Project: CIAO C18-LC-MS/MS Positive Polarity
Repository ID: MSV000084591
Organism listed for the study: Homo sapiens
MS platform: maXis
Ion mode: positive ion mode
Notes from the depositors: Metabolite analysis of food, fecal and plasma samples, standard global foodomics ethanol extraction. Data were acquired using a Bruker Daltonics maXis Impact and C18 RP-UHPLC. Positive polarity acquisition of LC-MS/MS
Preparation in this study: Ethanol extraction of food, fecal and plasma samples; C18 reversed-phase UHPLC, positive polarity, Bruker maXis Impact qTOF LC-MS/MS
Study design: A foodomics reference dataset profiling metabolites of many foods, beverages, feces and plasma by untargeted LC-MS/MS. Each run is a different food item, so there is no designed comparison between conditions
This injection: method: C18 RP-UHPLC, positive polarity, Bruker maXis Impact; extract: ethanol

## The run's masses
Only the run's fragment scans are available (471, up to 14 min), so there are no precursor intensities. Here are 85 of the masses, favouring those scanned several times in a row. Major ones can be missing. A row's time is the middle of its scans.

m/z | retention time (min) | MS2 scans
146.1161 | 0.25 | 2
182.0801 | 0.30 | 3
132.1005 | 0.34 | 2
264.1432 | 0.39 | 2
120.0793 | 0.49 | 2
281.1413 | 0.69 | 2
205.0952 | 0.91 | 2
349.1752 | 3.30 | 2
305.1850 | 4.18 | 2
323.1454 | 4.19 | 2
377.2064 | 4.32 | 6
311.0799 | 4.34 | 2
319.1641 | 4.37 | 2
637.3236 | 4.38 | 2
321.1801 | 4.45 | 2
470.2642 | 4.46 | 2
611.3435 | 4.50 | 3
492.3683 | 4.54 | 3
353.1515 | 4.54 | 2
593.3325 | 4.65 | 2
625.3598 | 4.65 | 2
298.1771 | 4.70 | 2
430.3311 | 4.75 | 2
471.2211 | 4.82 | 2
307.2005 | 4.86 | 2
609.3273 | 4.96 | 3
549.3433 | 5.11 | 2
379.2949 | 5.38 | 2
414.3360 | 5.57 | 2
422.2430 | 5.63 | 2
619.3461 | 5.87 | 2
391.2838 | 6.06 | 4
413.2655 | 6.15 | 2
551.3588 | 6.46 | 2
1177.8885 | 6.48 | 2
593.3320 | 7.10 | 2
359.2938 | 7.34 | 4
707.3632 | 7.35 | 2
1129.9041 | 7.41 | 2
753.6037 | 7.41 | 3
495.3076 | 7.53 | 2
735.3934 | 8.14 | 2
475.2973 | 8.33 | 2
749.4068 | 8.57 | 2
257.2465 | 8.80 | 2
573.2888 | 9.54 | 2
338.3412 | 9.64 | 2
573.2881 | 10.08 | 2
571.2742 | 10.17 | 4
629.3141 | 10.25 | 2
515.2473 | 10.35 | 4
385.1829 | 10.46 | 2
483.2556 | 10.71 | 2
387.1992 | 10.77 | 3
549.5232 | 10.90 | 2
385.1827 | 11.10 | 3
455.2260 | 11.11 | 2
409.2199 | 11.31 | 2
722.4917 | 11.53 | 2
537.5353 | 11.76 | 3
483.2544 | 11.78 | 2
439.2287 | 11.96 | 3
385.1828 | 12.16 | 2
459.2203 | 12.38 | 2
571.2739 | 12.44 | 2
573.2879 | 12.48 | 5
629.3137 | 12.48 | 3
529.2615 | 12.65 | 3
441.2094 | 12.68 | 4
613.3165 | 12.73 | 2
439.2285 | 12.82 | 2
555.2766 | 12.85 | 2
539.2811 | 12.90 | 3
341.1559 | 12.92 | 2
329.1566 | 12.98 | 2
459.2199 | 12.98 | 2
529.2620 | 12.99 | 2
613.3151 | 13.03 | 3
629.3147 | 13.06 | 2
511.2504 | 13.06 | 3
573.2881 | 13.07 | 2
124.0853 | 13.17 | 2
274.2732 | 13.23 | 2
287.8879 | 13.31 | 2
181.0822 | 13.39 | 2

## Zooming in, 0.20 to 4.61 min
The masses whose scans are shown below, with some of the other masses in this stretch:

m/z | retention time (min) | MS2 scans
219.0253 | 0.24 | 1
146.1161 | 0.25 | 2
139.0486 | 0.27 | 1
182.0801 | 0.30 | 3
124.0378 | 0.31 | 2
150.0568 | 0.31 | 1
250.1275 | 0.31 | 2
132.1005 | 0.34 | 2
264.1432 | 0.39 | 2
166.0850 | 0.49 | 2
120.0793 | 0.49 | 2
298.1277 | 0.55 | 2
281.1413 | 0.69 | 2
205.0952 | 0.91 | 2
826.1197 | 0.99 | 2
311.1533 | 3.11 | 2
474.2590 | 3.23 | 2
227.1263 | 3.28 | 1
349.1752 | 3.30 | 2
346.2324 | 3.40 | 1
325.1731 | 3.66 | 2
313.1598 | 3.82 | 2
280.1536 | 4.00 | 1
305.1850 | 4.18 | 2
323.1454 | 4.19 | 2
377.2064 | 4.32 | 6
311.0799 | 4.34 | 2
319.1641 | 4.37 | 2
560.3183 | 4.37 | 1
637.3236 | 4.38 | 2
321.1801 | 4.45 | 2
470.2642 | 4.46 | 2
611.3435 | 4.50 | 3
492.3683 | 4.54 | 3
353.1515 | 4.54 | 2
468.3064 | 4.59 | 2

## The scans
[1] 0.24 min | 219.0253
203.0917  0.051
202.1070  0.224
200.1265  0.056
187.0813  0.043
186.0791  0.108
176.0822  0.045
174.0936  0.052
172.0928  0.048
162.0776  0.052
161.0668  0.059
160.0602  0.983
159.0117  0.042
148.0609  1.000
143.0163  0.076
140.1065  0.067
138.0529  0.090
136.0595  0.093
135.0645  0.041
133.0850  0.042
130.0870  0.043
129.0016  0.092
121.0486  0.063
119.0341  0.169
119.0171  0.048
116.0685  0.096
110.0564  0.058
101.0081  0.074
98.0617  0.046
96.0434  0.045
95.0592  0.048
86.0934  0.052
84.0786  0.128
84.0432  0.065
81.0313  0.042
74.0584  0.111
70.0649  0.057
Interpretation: Fragments with one fitting formula: 84.0432 C4H6NO+, 74.0584 C3H8NO+. No formula scored well. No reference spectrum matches.

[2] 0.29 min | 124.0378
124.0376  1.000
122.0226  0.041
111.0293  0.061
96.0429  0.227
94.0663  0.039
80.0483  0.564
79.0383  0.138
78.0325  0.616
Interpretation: Neutral losses: CO to 96.0429, CO2 to 80.0483, CH2O2 to 78.0325. Fragments with one fitting formula: 80.0483 C5H6N+, 78.0325 C5H4N+. No formula scored well. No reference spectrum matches.

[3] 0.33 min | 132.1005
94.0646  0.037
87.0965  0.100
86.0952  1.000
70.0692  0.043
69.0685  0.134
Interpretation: [M+H]+ of C6H13NO2; a weak lead is Leucine, CC(C)CC(N)C(=O)O or something close to it.
Assigned peaks:
  69.0685 C5H9+
  86.0952 C5H12N+

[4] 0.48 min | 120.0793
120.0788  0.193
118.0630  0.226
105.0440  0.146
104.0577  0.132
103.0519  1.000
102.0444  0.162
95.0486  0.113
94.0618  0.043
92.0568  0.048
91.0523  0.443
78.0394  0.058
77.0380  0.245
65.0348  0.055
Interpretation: Neutral losses: NH3 to 103.0519. Fragments with one fitting formula: 77.0380 C6H5+. No formula scored well. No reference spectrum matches.

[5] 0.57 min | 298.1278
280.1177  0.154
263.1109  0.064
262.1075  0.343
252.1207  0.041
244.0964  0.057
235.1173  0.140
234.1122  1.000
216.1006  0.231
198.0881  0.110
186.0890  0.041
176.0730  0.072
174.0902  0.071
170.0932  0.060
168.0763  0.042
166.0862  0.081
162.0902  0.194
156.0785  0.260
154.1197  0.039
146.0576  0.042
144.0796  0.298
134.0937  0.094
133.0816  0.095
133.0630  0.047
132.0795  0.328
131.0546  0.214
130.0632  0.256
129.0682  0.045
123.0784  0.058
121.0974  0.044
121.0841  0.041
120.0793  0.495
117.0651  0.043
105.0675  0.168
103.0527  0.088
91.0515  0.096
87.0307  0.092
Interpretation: Likely formula C14H19NO6 ([M+H]+, ion C14H20NO6+).

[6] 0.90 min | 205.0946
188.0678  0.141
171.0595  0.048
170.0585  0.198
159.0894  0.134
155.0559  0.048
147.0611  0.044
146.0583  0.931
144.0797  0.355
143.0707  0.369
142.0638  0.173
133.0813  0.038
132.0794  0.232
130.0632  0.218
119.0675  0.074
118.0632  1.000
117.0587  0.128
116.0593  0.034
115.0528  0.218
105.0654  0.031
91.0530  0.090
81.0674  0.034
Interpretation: Neutral losses: NH3 to 188.0678. Fragments with one fitting formula: 159.0894 C10H11N2+, 144.0797 C10H10N+, 142.0638 C10H8N+, 132.0794 C9H10N+, 130.0632 C9H8N+, 118.0632 C8H8N+, 115.0528 C9H7+, 91.0530 C7H7+. No formula scored well. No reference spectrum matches.

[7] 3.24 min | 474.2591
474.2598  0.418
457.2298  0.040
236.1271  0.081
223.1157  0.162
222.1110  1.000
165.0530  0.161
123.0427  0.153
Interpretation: [M+H]+ of C25H35N3O6, probably Di-dihydrocaffeoyl spermidine, O=C(CCc1ccc(O)c(O)c1)NCCCCNCCCNC(=O)CCc1ccc(O)c(O)c1. Class: Phenols.
Possible structures for C25H35N3O6 [M+H]+ (probability):
  Di-dihydrocaffeoyl spermidine, O=C(CCc1ccc(O)c(O)c1)NCCCCNCCCNC(=O)CCc1ccc(O)c(O)c1, p=0.80
  NCCCCN(CCCNC(=O)CCc1ccc(O)c(O)c1)C(=O)CCc1ccc(O)c(O)c1, p=0.06
  NCCCNCCCCN(C(=O)CCc1ccc(O)c(O)c1)C(=O)CCc1ccc(O)c(O)c1, p=0.03
  NCCCN(CCCCNC(=O)CCc1ccc(O)c(O)c1)C(=O)CCc1ccc(O)c(O)c1, p=0.03
  other, p=0.08
Assigned peaks:
  165.0530 C9H9O3+
  222.1110 C12H16NO3+
  236.1271 C13H18NO3+
  474.2598 C25H36N3O6+ precursor

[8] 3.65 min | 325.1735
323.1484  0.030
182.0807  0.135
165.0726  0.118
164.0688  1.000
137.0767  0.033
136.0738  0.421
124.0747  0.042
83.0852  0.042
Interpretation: Ion formula probably C16H25N2O5+. This spectrum alone may not be enough to confirm it.
Assigned peaks:
  83.0852 C6H11+
  124.0747 C7H10NO+
  136.0738 C8H10NO+
  164.0688 C9H10NO2+

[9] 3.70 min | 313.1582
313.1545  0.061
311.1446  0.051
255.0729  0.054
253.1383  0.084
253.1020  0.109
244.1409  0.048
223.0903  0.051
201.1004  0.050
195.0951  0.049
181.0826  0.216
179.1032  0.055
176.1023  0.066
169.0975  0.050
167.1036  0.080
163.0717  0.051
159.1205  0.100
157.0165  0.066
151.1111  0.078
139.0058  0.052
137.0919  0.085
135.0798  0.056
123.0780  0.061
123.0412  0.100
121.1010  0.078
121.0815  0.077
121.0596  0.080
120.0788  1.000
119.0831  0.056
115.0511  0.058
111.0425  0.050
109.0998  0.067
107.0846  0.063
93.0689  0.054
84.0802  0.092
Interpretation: Likely formula C15H24N2O3S ([M+H]+, ion C15H25N2O3S+). This scan alone may not settle the call.
Assigned peaks:
  84.0802 C5H10N+
  93.0689 C7H9+
  107.0846 C8H11+
  109.0998 C8H13+
  111.0425 C6H7O2+
  120.0788 C8H10N+
  121.0596 C3H9N2O3+
  121.1010 C9H13+
  135.0798 C9H11O+
  151.1111 C10H15O+
  201.1004 C12H13N2O+
  313.1545 C15H25N2O3S+ precursor

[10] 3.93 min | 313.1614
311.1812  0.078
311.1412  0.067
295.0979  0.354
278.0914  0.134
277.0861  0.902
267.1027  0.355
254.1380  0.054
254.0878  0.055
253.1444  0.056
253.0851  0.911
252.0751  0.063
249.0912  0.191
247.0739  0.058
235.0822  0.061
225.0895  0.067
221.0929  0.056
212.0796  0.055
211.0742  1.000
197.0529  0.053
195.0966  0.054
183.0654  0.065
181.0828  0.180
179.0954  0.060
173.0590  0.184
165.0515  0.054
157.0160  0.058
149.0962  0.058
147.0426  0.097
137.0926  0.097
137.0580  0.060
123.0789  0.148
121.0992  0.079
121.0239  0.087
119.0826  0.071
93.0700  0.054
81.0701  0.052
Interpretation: Ion formula probably C14H26NaO6+. This spectrum alone may not be enough to confirm it. Much of the strong signal is not assigned to this ion.

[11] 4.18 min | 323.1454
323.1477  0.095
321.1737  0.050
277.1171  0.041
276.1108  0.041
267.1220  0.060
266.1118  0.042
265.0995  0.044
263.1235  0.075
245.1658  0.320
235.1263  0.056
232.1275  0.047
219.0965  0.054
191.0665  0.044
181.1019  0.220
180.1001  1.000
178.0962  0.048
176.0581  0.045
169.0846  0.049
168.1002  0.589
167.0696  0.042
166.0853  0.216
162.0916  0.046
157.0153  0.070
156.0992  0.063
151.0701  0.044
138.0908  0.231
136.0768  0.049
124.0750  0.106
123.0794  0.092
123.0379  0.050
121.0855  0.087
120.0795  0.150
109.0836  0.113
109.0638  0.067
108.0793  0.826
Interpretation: Fragments with one fitting formula: 138.0908 C8H12NO+, 124.0750 C7H10NO+, 121.0855 C5H13O3+, 120.0795 C8H10N+, 108.0793 C7H10N+. No formula scored well. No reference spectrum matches.

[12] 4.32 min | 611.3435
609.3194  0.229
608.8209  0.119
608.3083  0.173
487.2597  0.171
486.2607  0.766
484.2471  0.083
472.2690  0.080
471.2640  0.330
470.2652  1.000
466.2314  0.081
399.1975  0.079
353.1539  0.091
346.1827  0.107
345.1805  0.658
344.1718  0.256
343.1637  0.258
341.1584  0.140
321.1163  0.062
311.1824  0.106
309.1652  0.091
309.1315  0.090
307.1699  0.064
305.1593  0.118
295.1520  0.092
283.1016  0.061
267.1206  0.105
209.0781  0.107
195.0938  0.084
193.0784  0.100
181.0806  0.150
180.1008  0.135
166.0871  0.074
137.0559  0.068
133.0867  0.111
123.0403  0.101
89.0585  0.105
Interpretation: Ion formula probably C33H47N4O7+.
Assigned peaks:
  180.1008 C10H14NO2+
  283.1016 C11H15N4O5+
  321.1163 C14H17N4O5+
  341.1584 C18H21N4O3+
  343.1637 C19H23N2O4+
  344.1718 C22H22N3O+
  345.1805 C24H25O2+
  399.1975 C21H27N4O4+
  470.2652 C31H36NO3+
  486.2607 C31H36NO4+

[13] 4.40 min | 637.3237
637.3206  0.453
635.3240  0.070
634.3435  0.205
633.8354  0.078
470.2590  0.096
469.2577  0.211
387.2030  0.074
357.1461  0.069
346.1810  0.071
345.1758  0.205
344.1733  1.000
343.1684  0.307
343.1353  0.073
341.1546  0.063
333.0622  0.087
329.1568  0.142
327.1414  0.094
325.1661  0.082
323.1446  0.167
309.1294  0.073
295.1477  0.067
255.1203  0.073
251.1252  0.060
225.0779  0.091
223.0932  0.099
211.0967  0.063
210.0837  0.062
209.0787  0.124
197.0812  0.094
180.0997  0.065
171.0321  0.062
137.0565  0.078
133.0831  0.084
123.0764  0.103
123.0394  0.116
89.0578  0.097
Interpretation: Fragments with one fitting formula: 89.0578 C4H9O2+. No formula scored well. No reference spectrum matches.

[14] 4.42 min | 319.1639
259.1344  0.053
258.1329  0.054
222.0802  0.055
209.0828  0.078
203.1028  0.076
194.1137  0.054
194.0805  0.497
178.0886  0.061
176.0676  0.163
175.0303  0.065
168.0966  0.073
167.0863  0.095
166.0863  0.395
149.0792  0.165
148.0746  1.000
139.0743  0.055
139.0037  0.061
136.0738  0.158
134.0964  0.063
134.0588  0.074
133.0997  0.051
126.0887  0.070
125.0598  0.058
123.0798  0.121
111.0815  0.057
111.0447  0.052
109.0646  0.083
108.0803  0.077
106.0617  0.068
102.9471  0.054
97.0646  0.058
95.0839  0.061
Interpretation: Likely formula C17H22N2O4 ([M+H]+, ion C17H23N2O4+). This scan alone may not settle the call.
Assigned peaks:
  95.0839 C7H11+
  97.0646 C6H9O+
  108.0803 C7H10N+
  109.0646 C7H9O+
  133.0997 C10H13+
  134.0588 C8H8NO+
  136.0738 C8H10NO+
  139.0743 C8H11O2+
  148.0746 C9H10NO+

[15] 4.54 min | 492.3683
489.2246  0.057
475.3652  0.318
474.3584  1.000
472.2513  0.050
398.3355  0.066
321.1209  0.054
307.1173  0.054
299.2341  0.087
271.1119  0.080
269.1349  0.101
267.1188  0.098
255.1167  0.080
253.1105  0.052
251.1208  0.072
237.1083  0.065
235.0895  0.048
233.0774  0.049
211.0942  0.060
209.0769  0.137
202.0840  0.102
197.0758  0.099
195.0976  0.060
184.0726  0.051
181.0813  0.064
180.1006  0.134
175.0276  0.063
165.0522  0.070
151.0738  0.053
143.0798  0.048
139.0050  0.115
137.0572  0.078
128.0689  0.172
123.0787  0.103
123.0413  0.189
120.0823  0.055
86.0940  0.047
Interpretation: Ion formula probably C29H50NO5+. This scan alone may not settle the call.

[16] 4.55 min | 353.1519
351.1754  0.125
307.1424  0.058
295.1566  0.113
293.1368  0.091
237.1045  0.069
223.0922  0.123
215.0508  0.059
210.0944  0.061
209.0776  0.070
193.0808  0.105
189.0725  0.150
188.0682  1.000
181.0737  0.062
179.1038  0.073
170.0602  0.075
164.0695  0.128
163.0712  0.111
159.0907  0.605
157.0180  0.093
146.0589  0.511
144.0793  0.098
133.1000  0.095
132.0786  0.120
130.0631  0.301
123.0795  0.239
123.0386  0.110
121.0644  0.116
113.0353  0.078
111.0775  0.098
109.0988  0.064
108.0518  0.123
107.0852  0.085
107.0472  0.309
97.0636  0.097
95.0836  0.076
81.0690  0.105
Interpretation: Fragments with one fitting formula: 144.0793 C10H10N+, 133.1000 C10H13+, 132.0786 C9H10N+, 130.0631 C9H8N+, 121.0644 C8H9O+, 107.0852 C8H11+, 81.0690 C6H9+. No formula scored well. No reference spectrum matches.

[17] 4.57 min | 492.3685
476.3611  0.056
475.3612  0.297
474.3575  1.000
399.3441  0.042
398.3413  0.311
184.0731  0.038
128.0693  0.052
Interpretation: Ion formula probably C29H50NO5+. This scan alone may not settle the call.

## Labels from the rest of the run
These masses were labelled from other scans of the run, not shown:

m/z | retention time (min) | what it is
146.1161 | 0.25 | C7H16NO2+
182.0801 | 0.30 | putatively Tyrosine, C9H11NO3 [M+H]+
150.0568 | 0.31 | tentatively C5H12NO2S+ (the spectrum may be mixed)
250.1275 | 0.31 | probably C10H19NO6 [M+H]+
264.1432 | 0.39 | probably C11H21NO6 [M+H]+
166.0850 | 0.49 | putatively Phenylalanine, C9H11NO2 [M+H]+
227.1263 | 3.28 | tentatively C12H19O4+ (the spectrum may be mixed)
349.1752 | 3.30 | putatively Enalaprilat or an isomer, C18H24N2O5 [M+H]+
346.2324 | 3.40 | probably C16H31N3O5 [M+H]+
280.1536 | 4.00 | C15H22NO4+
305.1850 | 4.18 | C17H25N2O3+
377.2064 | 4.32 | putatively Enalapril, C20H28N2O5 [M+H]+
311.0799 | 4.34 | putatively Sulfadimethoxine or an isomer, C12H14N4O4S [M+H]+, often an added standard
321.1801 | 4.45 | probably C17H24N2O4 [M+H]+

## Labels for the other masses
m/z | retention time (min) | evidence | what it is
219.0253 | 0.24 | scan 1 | unassigned
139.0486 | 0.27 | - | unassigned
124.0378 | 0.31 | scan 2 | unassigned
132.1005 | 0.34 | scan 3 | tentatively Leucine or an isomer, C6H13NO2 [M+H]+
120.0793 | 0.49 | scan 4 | unassigned
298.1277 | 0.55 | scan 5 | probably C14H19NO6 [M+H]+
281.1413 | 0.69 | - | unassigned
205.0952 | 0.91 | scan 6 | unassigned
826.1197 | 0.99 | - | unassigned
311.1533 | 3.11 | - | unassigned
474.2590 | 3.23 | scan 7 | likely Di-dihydrocaffeoyl spermidine, C25H35N3O6 [M+H]+
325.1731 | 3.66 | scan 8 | tentatively C16H25N2O5+
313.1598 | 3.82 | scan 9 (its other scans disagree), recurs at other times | probably C15H24N2O3S [M+H]+ (perhaps background, or a peak's tail)
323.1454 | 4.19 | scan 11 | unassigned
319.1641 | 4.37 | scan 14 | probably C17H22N2O4 [M+H]+
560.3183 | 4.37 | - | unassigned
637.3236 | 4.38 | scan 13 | unassigned
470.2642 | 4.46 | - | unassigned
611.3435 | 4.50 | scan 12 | tentatively C33H47N4O7+
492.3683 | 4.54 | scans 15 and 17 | tentatively C29H50NO5+
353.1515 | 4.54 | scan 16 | unassigned
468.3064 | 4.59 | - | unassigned